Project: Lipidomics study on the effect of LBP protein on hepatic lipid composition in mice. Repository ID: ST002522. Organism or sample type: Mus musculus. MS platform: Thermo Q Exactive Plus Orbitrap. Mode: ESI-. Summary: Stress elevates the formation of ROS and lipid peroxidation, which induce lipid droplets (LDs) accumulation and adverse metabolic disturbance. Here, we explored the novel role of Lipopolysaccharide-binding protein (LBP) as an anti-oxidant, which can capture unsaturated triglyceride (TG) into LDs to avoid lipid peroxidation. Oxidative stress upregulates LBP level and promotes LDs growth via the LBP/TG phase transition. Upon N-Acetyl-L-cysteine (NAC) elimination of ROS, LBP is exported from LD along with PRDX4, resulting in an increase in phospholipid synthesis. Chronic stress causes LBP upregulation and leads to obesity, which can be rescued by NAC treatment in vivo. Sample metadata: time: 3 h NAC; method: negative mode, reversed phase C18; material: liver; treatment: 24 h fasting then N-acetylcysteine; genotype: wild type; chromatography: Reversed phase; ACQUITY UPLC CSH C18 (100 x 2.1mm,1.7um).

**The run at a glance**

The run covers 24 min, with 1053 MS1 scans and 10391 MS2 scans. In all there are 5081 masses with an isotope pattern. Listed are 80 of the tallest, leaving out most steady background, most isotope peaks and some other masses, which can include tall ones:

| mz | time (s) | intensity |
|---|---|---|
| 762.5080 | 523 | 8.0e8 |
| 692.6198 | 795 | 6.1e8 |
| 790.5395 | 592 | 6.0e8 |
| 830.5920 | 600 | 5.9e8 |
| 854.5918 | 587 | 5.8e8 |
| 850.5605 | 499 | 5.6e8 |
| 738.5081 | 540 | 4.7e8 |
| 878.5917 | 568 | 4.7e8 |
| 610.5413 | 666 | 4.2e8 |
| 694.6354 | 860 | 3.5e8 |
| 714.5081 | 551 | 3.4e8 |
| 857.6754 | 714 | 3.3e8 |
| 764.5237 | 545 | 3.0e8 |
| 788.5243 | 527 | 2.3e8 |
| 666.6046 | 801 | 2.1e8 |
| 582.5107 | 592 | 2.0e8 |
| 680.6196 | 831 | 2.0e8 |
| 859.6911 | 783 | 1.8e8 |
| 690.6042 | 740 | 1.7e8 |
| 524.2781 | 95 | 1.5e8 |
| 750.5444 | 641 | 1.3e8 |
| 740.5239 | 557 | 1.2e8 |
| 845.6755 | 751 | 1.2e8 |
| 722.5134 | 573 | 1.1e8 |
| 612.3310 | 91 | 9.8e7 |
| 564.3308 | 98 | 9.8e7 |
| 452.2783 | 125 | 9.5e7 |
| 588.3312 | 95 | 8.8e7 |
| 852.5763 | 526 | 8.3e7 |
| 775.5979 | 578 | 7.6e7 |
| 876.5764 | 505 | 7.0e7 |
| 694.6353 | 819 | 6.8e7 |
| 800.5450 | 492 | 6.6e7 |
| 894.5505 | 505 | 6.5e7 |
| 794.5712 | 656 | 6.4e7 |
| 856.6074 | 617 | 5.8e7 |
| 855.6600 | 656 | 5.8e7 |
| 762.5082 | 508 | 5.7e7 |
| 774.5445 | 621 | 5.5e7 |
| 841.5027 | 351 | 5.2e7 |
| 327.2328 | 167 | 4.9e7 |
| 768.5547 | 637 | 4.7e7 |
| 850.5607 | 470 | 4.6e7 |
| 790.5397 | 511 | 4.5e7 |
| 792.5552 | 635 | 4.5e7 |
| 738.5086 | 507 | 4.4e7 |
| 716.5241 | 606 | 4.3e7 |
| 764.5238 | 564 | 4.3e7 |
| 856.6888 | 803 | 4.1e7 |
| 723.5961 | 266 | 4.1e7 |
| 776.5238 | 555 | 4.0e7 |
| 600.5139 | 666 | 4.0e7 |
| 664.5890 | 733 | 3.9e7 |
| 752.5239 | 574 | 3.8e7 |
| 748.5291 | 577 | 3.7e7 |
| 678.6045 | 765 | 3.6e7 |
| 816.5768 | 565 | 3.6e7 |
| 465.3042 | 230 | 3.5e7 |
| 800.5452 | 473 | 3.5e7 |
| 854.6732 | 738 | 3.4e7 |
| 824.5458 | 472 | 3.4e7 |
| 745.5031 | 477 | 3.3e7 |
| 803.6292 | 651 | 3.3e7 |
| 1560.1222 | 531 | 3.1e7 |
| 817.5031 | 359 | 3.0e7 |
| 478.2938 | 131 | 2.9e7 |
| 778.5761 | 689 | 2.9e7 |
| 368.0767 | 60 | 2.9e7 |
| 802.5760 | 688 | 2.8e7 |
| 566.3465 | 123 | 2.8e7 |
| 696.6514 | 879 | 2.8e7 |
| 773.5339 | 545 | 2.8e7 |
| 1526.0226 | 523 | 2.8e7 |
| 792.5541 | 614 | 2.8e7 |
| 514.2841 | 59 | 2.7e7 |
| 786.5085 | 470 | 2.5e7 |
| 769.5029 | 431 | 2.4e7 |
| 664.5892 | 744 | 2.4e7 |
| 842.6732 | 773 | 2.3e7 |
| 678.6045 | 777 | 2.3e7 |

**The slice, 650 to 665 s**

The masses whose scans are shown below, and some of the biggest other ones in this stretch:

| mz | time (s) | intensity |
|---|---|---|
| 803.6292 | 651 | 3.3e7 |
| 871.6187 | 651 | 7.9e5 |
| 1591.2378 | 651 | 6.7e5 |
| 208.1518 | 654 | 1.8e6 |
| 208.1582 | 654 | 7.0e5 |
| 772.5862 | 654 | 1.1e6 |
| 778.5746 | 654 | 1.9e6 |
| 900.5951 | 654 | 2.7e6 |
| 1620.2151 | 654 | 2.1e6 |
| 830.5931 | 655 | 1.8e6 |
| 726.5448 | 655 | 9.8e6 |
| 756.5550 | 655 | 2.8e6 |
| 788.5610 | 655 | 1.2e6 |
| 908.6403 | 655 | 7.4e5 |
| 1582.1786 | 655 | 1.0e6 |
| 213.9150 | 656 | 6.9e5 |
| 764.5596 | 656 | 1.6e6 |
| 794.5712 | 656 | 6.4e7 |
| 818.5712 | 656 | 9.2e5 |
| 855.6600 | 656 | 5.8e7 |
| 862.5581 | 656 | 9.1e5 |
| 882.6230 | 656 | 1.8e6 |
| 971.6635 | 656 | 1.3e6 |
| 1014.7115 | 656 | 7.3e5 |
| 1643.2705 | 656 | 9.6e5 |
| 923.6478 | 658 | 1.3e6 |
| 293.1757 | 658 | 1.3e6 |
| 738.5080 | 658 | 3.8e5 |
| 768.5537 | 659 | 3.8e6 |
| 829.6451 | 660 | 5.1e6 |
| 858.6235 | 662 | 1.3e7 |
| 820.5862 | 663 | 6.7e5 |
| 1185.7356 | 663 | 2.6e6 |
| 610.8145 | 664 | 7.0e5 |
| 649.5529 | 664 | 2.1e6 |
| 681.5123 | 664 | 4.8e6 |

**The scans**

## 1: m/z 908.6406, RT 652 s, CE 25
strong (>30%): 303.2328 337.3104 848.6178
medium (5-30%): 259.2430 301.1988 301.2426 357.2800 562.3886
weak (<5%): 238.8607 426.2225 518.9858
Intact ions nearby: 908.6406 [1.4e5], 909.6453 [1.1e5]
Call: Fragments are those of a phosphatidylcholine. Mass fits PC 20:4_22:1, C50H90NO8P, as [M+HCOO]-.

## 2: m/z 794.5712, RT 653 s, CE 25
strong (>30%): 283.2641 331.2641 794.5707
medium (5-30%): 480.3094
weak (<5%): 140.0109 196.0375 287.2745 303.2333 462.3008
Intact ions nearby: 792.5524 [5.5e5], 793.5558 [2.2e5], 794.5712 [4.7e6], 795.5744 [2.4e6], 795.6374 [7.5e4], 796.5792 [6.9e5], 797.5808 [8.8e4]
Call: Level 3: PE 18:0_22:4 | C45H82NO8P | [M-H]-.

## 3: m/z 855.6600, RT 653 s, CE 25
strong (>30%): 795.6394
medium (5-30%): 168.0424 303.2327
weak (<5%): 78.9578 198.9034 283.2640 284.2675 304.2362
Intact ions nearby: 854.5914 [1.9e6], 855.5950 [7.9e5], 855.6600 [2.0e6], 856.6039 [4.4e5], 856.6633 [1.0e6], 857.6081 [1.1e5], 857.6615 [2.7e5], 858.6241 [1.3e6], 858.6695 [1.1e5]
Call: sphingomyelin; SM 42:3;O2; C47H91N2O6P; [M+HCOO]-. Sum composition; the individual chains are not resolved.

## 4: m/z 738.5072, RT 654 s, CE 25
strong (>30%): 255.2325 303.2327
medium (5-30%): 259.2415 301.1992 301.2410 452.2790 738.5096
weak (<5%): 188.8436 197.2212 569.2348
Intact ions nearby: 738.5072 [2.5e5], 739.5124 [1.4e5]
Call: C41H73NO8P-; most likely C41H74NO8P as [M-H]-. No structure assigned. Class: Glycerophospholipids.

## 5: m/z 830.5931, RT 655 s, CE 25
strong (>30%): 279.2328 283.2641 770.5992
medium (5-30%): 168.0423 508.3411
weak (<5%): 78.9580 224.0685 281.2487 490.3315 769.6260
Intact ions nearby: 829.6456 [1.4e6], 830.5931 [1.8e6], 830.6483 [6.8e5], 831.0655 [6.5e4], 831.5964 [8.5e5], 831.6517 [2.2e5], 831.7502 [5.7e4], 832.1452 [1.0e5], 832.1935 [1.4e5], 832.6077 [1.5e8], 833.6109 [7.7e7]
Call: A weak lead: PC 36:2, C44H84NO8P, [M+HCOO]-.

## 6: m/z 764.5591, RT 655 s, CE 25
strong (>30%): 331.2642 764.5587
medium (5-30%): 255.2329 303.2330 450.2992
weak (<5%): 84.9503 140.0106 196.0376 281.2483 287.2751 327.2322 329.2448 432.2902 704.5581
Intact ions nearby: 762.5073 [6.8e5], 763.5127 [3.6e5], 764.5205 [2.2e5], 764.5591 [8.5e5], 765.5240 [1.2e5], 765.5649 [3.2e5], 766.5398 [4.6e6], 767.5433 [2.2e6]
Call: C44H79NO7P-; most likely C44H80NO7P as [M-H]-. No structure assigned. Class: Glycerophospholipids.

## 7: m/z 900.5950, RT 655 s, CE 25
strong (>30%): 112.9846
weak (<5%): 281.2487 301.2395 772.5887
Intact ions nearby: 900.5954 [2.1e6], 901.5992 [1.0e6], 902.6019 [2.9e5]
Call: Ion formula probably C48H87NO12P-. Another ion of the same compound would help confirm this. Some main peaks are unassigned, so the spectrum may be mixed.

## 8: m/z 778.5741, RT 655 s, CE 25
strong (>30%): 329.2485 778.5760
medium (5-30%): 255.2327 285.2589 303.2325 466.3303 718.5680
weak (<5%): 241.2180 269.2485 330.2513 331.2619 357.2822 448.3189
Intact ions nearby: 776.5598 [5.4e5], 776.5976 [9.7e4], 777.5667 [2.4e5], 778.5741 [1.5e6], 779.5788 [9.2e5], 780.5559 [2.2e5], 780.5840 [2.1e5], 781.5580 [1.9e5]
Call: Ion formula C45H81NO7P-; adduct and structure open. Class: Glycerophospholipids.

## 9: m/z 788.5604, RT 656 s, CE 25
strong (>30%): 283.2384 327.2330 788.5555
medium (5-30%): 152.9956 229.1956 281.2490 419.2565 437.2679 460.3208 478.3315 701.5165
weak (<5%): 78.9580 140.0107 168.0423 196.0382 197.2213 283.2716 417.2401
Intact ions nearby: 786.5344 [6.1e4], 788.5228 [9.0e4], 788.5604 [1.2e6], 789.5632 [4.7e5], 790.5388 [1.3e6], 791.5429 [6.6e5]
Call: C46H79NO7P-; most likely C46H80NO7P as [M-H]-. No structure assigned. Class: Glycerophospholipids.

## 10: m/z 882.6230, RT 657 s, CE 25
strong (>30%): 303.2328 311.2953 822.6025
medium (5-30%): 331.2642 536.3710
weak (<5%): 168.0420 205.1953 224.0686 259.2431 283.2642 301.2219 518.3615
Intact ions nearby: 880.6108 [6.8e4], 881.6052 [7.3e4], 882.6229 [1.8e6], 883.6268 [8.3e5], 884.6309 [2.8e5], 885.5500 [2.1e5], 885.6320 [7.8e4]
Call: phosphatidylcholine; PC 20:0_20:4; C48H88NO8P; [M+HCOO]-.

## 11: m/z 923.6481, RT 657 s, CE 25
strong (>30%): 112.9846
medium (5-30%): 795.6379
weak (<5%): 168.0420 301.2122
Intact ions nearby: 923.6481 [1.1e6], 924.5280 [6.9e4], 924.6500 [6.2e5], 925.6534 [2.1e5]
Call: Appears at about the same time as scan 3, and together they fit one molecule, C47H91N2O6P, as [M+HCOO]- there and [M+HCOO+HCOONa]- here. The ion is then C49H93N2NaO10P-.

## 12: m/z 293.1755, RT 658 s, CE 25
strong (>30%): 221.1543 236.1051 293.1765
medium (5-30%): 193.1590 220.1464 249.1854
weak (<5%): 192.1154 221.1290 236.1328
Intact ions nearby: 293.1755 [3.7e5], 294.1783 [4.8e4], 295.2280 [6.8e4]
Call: C17H25O4-; most likely C17H26O4 as [M-H]-. No structure assigned.
Possible structures for C17H26O4 [M-H]- (probability): CC(C)(C)C1=CC(O)(CCC(=O)O)C=C(C(C)(C)C)C1=O: 0.36; CCOC(=O)C1=CC(O)(C(C)(C)C)C(=O)C(C(C)(C)C)=C1: 0.04; (3,5-ditert-butyl-4-hydroxyphenyl) 3-hydroxypropanoate, CC(C)(C)c1cc(OC(=O)CCO)cc(C(C)(C)C)c1O: 0.04; not listed: 0.56

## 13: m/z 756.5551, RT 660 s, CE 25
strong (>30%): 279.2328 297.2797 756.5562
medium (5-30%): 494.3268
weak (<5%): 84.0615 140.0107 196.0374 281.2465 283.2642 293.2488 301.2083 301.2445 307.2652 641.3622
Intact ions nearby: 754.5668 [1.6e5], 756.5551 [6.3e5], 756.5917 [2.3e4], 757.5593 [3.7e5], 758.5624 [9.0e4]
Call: phosphatidylethanolamine; PE 18:2_19:0; C42H80NO8P; [M-H]-.

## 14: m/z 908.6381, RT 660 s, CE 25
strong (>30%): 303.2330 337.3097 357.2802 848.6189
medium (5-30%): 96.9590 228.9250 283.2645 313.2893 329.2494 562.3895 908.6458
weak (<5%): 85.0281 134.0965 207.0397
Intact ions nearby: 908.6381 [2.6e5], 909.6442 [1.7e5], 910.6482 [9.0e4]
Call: Lipid: PC 42:5 (C50H90NO8P, [M+HCOO]-).

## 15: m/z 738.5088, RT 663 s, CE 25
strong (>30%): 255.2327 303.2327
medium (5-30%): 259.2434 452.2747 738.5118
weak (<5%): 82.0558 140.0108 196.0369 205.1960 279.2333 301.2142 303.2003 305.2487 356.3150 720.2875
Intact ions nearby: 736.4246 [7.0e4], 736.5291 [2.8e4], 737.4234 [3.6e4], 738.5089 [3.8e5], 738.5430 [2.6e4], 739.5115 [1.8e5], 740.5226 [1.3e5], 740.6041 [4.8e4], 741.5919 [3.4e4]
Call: PE 16:0_20:4, C41H74NO8P, [M-H]-; phosphatidylethanolamine by its class-specific fragments.

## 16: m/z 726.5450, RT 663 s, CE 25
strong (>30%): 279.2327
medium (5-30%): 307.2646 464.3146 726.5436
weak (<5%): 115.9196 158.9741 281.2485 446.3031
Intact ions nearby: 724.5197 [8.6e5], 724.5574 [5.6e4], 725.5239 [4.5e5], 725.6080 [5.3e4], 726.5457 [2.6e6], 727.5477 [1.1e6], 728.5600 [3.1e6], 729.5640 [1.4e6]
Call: C41H77NO7P-; most likely C41H78NO7P as [M-H]-. No structure assigned.

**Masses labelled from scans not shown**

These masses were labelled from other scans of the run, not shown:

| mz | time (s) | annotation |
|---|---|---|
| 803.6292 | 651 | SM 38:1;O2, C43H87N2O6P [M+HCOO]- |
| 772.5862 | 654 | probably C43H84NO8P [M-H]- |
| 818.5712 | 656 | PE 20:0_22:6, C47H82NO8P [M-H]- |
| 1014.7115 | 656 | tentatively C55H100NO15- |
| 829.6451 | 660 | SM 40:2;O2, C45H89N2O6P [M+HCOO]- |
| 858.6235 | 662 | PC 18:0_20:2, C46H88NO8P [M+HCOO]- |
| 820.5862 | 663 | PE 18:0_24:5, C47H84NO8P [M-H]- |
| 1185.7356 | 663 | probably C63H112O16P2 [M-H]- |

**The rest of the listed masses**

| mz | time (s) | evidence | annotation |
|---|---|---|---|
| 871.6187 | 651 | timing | probably [M+HCOO+HCOONa]- of the molecule that gives 803.6292 (SM 38:1;O2) |
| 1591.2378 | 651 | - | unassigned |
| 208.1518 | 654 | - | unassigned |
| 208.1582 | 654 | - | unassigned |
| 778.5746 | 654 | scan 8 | C45H81NO7P- |
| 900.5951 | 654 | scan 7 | tentatively C48H87NO12P- (the spectrum may be mixed) |
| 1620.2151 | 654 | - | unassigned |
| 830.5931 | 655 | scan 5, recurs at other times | tentatively PC 36:2, C44H84NO8P [M+HCOO]- (perhaps background, or a peak's tail) |
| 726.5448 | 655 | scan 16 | probably C41H78NO7P [M-H]- |
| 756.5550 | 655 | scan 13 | PE 18:2_19:0, C42H80NO8P [M-H]- |
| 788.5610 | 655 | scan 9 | probably C46H80NO7P [M-H]- |
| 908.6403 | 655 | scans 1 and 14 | PC 20:4_22:1, C50H90NO8P [M+HCOO]- |
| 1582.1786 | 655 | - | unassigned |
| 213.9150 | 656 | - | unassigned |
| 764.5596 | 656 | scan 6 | probably C44H80NO7P [M-H]- |
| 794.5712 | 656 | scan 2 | PE 18:0_22:4, C45H82NO8P [M-H]- |
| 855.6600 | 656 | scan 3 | SM 42:3;O2, C47H91N2O6P [M+HCOO]- |
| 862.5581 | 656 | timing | probably [M-H+HCOONa]- of the molecule that gives 794.5712 (PE 18:0_22:4) |
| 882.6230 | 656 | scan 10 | PC 20:0_20:4, C48H88NO8P [M+HCOO]- |
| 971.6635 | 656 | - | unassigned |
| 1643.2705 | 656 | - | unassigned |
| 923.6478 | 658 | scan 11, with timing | probably [M+HCOO+HCOONa]- of the molecule that gives 855.6600 (SM 42:3;O2) |
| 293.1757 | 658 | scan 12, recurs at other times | probably C17H26O4 [M-H]- (perhaps background, or a peak's tail) |
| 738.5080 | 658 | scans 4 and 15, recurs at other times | PE 16:0_20:4, C41H74NO8P [M-H]- (perhaps background, or a peak's tail) |
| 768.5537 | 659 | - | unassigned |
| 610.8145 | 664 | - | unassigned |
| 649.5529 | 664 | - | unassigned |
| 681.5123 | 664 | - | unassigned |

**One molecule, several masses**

- At 651 s, 2 masses probably come from one molecule, SM 38:1;O2 (C43H87N2O6P): 803.6292 [M+HCOO]- and 871.6187 [M+HCOO+HCOONa]-.
- At 656 s, 2 masses probably come from one molecule, PE 18:0_22:4 (C45H82NO8P): 794.5712 [M-H]- and 862.5581 [M-H+HCOONa]-.
- At 656 s, 2 masses probably come from one molecule, SM 42:3;O2 (C47H91N2O6P): 855.6600 [M+HCOO]- and 923.6478 [M+HCOO+HCOONa]-.